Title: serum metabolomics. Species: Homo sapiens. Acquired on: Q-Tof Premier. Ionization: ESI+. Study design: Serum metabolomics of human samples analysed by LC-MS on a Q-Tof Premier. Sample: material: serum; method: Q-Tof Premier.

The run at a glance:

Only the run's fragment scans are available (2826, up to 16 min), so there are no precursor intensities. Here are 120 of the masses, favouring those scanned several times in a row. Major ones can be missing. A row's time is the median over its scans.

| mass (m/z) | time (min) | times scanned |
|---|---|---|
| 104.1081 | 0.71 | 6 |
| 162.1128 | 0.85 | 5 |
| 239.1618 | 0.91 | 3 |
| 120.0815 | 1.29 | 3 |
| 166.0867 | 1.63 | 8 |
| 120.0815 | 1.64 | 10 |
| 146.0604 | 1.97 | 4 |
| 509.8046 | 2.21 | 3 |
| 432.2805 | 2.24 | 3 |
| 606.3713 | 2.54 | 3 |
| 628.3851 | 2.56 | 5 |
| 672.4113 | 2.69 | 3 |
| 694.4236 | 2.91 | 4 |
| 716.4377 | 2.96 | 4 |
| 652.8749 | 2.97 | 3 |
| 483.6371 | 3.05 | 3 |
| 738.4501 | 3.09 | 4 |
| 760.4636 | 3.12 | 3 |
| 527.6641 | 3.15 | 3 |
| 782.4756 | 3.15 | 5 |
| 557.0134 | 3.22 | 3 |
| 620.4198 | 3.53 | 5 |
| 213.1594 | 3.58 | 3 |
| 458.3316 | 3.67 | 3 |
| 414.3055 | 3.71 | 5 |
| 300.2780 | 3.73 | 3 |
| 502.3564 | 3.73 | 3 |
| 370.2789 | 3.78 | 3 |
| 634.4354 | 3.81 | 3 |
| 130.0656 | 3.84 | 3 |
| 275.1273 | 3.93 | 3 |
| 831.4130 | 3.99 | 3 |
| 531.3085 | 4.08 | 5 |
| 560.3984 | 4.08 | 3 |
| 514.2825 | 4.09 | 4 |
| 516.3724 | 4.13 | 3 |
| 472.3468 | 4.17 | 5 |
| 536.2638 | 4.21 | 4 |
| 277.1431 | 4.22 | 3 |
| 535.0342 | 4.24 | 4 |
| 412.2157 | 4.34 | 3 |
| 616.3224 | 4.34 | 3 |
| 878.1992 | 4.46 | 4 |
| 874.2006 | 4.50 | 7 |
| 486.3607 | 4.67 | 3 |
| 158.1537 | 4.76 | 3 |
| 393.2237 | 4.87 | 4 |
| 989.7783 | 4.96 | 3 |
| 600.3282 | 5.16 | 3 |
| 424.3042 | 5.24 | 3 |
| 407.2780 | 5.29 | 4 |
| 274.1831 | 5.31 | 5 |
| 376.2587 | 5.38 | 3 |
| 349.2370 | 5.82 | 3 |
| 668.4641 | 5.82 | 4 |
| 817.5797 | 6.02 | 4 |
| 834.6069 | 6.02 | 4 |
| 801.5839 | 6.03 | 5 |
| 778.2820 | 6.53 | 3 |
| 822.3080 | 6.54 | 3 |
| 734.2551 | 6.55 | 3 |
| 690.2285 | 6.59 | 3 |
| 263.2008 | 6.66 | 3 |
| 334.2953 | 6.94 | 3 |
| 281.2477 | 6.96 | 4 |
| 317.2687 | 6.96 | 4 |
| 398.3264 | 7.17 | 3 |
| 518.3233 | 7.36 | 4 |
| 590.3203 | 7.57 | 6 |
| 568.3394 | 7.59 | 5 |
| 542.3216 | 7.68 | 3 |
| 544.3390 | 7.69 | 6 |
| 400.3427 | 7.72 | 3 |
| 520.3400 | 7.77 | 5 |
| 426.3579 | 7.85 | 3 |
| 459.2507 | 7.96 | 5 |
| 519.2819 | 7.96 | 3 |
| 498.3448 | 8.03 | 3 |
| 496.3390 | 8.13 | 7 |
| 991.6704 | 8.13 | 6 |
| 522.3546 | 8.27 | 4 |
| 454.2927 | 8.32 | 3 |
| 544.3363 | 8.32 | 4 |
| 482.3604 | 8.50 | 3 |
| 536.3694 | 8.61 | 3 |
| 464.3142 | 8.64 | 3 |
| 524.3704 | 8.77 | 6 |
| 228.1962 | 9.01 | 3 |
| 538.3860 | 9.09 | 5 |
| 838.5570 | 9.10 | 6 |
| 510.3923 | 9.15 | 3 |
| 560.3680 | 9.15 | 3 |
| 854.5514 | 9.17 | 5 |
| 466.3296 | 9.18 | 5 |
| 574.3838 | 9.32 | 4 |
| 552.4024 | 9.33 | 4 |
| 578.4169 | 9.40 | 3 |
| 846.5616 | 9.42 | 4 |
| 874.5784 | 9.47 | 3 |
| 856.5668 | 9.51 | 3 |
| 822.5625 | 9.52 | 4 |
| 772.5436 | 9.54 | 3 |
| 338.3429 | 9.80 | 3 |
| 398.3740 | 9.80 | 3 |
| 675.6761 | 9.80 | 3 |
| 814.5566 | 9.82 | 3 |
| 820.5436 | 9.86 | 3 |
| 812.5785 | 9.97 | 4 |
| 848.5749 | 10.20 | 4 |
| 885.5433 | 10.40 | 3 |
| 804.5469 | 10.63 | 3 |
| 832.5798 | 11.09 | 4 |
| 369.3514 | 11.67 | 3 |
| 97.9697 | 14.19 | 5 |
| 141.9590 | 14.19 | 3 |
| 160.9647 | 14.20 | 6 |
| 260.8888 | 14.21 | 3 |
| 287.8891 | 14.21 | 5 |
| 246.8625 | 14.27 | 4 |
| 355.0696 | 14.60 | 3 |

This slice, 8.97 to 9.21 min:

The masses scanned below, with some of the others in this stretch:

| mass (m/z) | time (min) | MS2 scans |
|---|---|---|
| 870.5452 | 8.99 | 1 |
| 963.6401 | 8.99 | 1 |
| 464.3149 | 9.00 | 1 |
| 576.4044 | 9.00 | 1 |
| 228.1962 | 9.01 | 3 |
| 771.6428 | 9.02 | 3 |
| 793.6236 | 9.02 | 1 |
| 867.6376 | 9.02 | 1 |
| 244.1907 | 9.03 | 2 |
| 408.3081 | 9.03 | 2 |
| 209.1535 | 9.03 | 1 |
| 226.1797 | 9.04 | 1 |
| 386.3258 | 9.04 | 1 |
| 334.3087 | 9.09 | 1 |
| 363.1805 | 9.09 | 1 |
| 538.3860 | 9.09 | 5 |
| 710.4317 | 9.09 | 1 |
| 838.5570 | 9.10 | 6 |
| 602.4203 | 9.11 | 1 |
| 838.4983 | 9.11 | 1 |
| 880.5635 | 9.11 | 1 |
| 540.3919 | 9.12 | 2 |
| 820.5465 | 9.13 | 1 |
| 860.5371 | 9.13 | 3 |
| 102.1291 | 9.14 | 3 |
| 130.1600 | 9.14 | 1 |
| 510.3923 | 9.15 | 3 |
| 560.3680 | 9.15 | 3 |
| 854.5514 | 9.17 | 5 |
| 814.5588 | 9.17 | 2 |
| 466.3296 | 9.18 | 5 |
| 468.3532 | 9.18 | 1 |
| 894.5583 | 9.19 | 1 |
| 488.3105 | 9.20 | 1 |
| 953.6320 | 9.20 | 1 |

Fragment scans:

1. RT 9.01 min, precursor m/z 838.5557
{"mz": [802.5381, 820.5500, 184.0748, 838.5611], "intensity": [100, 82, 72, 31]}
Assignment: Tentatively the lipid PC 38:6;O2 (C46H80NO10P, [M+H]+). Confidence 0.51.
Peak assignments: 838.5611 = C46H81NO10P+ precursor; 820.5500 = C46H79NO9P+ (loss of H2O); 802.5381 = C46H77NO8P+ (loss of 2 H2O); 184.0748 = C5H15NO4P+

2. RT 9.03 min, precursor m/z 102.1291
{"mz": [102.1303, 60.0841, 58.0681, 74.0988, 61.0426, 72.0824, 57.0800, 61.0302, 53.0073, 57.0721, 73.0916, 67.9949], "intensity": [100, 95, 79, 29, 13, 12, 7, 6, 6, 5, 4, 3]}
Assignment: Precursor loses C2H4 to 74.0988. Small ions: 72.0824 C4H10N+. Formula: undetermined. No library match.

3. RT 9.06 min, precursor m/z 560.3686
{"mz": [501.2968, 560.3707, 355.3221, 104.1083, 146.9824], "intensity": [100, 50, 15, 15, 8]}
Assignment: Ion C27H56NNaO7P+, likely [M+Na]+ of C27H56NO7P; structure open. Confidence 0.97.
Peak assignments: 560.3707 = C27H56NNaO7P+ precursor; 501.2968 = C24H47NaO7P+ (loss of C3H9N); 355.3221 = C22H43O3+; 146.9824 = C2H5NaO4P+; 104.1083 = C5H14NO+

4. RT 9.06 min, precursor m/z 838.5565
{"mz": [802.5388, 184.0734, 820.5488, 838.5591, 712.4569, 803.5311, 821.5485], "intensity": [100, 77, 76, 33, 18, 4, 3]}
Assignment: Tentatively the lipid PC 38:6;O2 (C46H80NO10P, [M+H]+). Confidence 0.51.
Peak assignments: 838.5591 = C46H81NO10P+ precursor; 820.5488 = C46H79NO9P+ (loss of H2O); 803.5311 = C46H76O9P+ (loss of H2O + NH3); 802.5388 = C46H77NO8P+ (loss of 2 H2O); 712.4569 = C38H67NO9P+; 184.0734 = C5H15NO4P+

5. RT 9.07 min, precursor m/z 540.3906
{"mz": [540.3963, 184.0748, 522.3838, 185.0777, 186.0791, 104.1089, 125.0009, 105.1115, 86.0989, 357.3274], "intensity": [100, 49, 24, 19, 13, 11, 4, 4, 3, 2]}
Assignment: Best ion formula, uncertain: C27H57NO7P+. The selected precursor is its M+2 isotope peak.

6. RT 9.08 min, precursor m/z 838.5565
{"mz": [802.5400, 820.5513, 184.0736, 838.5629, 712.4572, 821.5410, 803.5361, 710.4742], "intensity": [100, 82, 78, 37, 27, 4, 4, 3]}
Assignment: Tentatively the lipid PC 38:6;O2 (C46H80NO10P, [M+H]+). Confidence 0.50.
Peak assignments: 838.5629 = C46H81NO10P+ precursor; 821.5410 = C46H78O10P+ (loss of NH3); 820.5513 = C46H79NO9P+ (loss of H2O); 802.5400 = C46H77NO8P+ (loss of 2 H2O); 712.4572 = C38H67NO9P+; 184.0736 = C5H15NO4P+

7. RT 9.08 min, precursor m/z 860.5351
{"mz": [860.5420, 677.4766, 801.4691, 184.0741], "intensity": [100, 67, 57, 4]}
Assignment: Elutes with scan 1, and the two masses fit one molecule, C46H80NO10P, as [M+H]+ there and [M+Na]+ here. Probably PC 38:6;O2, C46H80NO10P, as [M+Na]+. Confidence 0.74.
Peak assignments: 860.5420 = C46H80NNaO10P+ precursor; 801.4691 = C43H71NaO10P+ (loss of C3H9N)

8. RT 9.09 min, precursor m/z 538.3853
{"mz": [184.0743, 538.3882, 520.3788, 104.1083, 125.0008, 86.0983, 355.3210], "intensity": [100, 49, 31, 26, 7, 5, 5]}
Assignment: Appears at about the same time as scan 3, and together they fit one molecule, C27H56NO7P, as [M+Na]+ there and [M+H]+ here. lysophosphatidylcholine; LPC 19:0; C27H56NO7P; [M+H]+.
Peak assignments: 538.3882 = C27H57NO7P+ precursor; 520.3788 = C27H55NO6P+ (loss of H2O); 355.3210 = C22H43O3+; 184.0743 = C5H15NO4P+; 125.0008 = C2H6O4P+; 104.1083 = C5H14NO+

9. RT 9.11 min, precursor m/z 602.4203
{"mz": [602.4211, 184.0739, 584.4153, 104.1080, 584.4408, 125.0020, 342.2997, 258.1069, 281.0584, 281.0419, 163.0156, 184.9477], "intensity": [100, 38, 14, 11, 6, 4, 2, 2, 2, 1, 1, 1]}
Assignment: LPC 24:3, C32H60NO7P, [M+H]+; lysophosphatidylcholine by its class-specific fragments. Double-bond position and branching are not determined.
Peak assignments: 602.4211 = C32H61NO7P+ precursor; 342.2997 = C20H40NO3+; 281.0584 = C13H14O5P+; 184.0739 = C5H15NO4P+; 104.1080 = C5H14NO+

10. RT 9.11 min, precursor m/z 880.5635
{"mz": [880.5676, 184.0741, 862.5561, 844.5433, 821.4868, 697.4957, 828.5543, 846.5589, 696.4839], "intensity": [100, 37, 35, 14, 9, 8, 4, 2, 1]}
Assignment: Precursor loses H2O to 862.5561, 2 H2O to 844.5433. Formula: undetermined. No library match.

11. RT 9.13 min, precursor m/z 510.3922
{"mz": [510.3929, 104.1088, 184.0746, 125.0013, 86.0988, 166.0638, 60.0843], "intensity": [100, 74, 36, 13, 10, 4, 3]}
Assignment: LPC O-18:0, C26H56NO6P, [M+H]+ (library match). Branching and the place of the chain on the backbone are not determined.
Peak assignments: 510.3929 = C26H57NO6P+ precursor; 184.0746 = C5H15NO4P+; 125.0013 = C2H6O4P+; 104.1088 = C5H14NO+

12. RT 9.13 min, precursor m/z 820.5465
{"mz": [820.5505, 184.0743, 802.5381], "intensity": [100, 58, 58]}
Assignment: Elutes with scan 1, and together they fit one molecule, C46H80NO10P, as [M+H]+ there and [M+H-H2O]+ here. From this scan alone: Probably PC 38:7;O, C46H78NO9P, as [M+H]+. Confidence 0.80.
Peak assignments: 820.5505 = C46H79NO9P+ precursor; 802.5381 = C46H77NO8P+ (loss of H2O); 184.0743 = C5H15NO4P+

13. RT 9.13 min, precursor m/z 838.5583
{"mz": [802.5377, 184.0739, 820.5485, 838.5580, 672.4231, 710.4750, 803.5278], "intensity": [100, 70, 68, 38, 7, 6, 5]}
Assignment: Elutes with scan 7, and together they fit one molecule, C46H80NO10P, as [M+Na]+ there and [M+H]+ here. Tentatively the lipid PC 38:6;O2 (C46H80NO10P, [M+H]+). Confidence 0.50.
Peak assignments: 838.5580 = C46H81NO10P+ precursor; 820.5485 = C46H79NO9P+ (loss of H2O); 803.5278 = C46H76O9P+ (loss of H2O + NH3); 802.5377 = C46H77NO8P+ (loss of 2 H2O); 710.4750 = C39H69NO8P+; 672.4231 = C35H63NO9P+; 184.0739 = C5H15NO4P+

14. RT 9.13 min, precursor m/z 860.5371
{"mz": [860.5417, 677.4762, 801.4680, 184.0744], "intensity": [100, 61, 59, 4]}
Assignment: Elutes with scan 1, and together they fit one molecule, C46H80NO10P, as [M+H]+ there and [M+Na]+ here. Probably PC 38:6;O2, C46H80NO10P, as [M+Na]+. Confidence 0.74.
Peak assignments: 860.5417 = C46H80NNaO10P+ precursor; 801.4680 = C43H71NaO10P+ (loss of C3H9N)

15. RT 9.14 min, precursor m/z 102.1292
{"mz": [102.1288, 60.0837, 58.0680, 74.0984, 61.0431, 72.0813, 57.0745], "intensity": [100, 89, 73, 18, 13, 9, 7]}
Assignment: Precursor loses C2H4 to 74.0984, C3H6 to 60.0837. Small ions: 72.0813 C4H10N+. Formula: undetermined. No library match.

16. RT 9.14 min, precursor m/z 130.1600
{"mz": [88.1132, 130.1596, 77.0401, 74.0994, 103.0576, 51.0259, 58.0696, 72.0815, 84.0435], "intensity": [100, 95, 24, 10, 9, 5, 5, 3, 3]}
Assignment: Best ion formula, uncertain: C8H20N+. Confidence 0.79.
Peak assignments: 130.1596 = C8H20N+ precursor; 88.1132 = C5H14N+ (loss of C3H6)

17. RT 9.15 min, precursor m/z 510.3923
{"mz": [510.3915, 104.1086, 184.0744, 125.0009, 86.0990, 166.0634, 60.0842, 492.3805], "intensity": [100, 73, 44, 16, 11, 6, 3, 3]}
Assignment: [M+H]+ of LPC O-18:0, C26H56NO6P; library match, given at the level the spectrum supports.
Peak assignments: 510.3915 = C26H57NO6P+ precursor; 184.0744 = C5H15NO4P+; 166.0634 = C5H13NO3P+; 125.0009 = C2H6O4P+; 104.1086 = C5H14NO+

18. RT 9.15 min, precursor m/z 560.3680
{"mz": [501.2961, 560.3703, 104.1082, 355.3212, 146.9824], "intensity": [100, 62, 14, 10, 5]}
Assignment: Appears at about the same time as scan 8, and the two masses fit one molecule, C27H56NO7P, as [M+H]+ there and [M+Na]+ here. So this ion is probably C27H56NNaO7P+.
Peak assignments: 560.3703 = C27H56NNaO7P+ precursor; 501.2961 = C24H47NaO7P+ (loss of C3H9N); 355.3212 = C22H43O3+; 146.9824 = C2H5NaO4P+; 104.1082 = C5H14NO+

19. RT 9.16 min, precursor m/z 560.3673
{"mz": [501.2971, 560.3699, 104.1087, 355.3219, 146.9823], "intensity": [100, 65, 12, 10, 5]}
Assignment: Comes out with scan 8, and together they fit one molecule, C27H56NO7P, as [M+H]+ there and [M+Na]+ here. The ion is then C27H56NNaO7P+.
Peak assignments: 560.3699 = C27H56NNaO7P+ precursor; 501.2971 = C24H47NaO7P+ (loss of C3H9N); 355.3219 = C22H43O3+; 146.9823 = C2H5NaO4P+; 104.1087 = C5H14NO+

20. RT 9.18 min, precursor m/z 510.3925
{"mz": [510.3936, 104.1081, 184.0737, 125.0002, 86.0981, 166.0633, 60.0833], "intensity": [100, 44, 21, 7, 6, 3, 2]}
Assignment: LPC O-18:0, C26H56NO6P, [M+H]+ (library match). The spectrum gives chain length, not branching or attachment site.
Peak assignments: 510.3936 = C26H57NO6P+ precursor; 184.0737 = C5H15NO4P+; 166.0633 = C5H13NO3P+; 125.0002 = C2H6O4P+; 104.1081 = C5H14NO+; 86.0981 = C5H12N+

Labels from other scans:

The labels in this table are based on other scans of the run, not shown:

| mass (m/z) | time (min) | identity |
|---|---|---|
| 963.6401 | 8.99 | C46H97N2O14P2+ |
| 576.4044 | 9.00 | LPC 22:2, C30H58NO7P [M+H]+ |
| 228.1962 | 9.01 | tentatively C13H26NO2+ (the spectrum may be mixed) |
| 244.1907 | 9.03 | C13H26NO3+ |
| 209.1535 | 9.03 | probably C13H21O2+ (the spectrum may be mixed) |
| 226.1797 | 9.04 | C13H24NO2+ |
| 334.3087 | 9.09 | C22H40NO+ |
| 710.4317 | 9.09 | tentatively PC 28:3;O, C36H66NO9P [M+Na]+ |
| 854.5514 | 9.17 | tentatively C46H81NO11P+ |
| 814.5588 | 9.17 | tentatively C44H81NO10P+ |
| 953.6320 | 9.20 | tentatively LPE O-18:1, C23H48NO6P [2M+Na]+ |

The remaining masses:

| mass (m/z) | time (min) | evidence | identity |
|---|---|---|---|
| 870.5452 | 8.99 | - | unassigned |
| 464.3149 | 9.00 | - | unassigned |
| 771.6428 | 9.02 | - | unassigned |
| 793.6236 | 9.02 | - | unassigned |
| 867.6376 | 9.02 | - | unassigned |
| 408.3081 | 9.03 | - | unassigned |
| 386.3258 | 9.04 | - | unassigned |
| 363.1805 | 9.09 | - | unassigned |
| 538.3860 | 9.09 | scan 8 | LPC 19:0, C27H56NO7P [M+H]+ |
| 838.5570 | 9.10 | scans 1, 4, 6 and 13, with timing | probably [M+H]+ of the molecule that gives 860.5371 (likely PC 38:6;O2) |
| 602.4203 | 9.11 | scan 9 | LPC 24:3, C32H60NO7P [M+H]+ |
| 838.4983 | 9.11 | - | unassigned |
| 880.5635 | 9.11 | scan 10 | unassigned |
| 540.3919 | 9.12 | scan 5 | perhaps an isotope peak of C27H57NO7P+ |
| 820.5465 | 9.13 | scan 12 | likely PC 38:7;O, C46H78NO9P [M+H]+ |
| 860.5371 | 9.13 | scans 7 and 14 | likely PC 38:6;O2, C46H80NO10P [M+Na]+ |
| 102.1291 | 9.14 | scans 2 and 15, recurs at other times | unassigned (perhaps background, or a peak's tail) |
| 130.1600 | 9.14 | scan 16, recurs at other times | tentatively C8H20N+ (perhaps background, or a peak's tail) |
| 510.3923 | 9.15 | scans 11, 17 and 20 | putatively LPC O-18:0, C26H56NO6P [M+H]+ |
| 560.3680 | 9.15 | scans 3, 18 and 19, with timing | probably [M+Na]+ of the molecule that gives 538.3860 (LPC 19:0) |
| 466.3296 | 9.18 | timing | probably [M+H]+ of the molecule that gives 953.6320 (tentatively LPE O-18:1) |
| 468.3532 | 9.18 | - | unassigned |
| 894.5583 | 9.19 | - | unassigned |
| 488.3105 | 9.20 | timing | probably [M+Na]+ of the molecule that gives 953.6320 (tentatively LPE O-18:1) |

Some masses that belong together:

- At 9.09 min, 2 masses probably come from one molecule, LPC 19:0 (C27H56NO7P): 538.3860 [M+H]+ and 560.3680 [M+Na]+.
- At 9.13 min, 2 masses probably come from one molecule, likely PC 38:6;O2 (C46H80NO10P): 860.5371 [M+Na]+ and 838.5570 [M+H]+.
- At 9.20 min, 3 masses probably come from one molecule, tentatively LPE O-18:1 (C23H48NO6P): 953.6320 [2M+Na]+, 466.3296 [M+H]+ and 488.3105 [M+Na]+.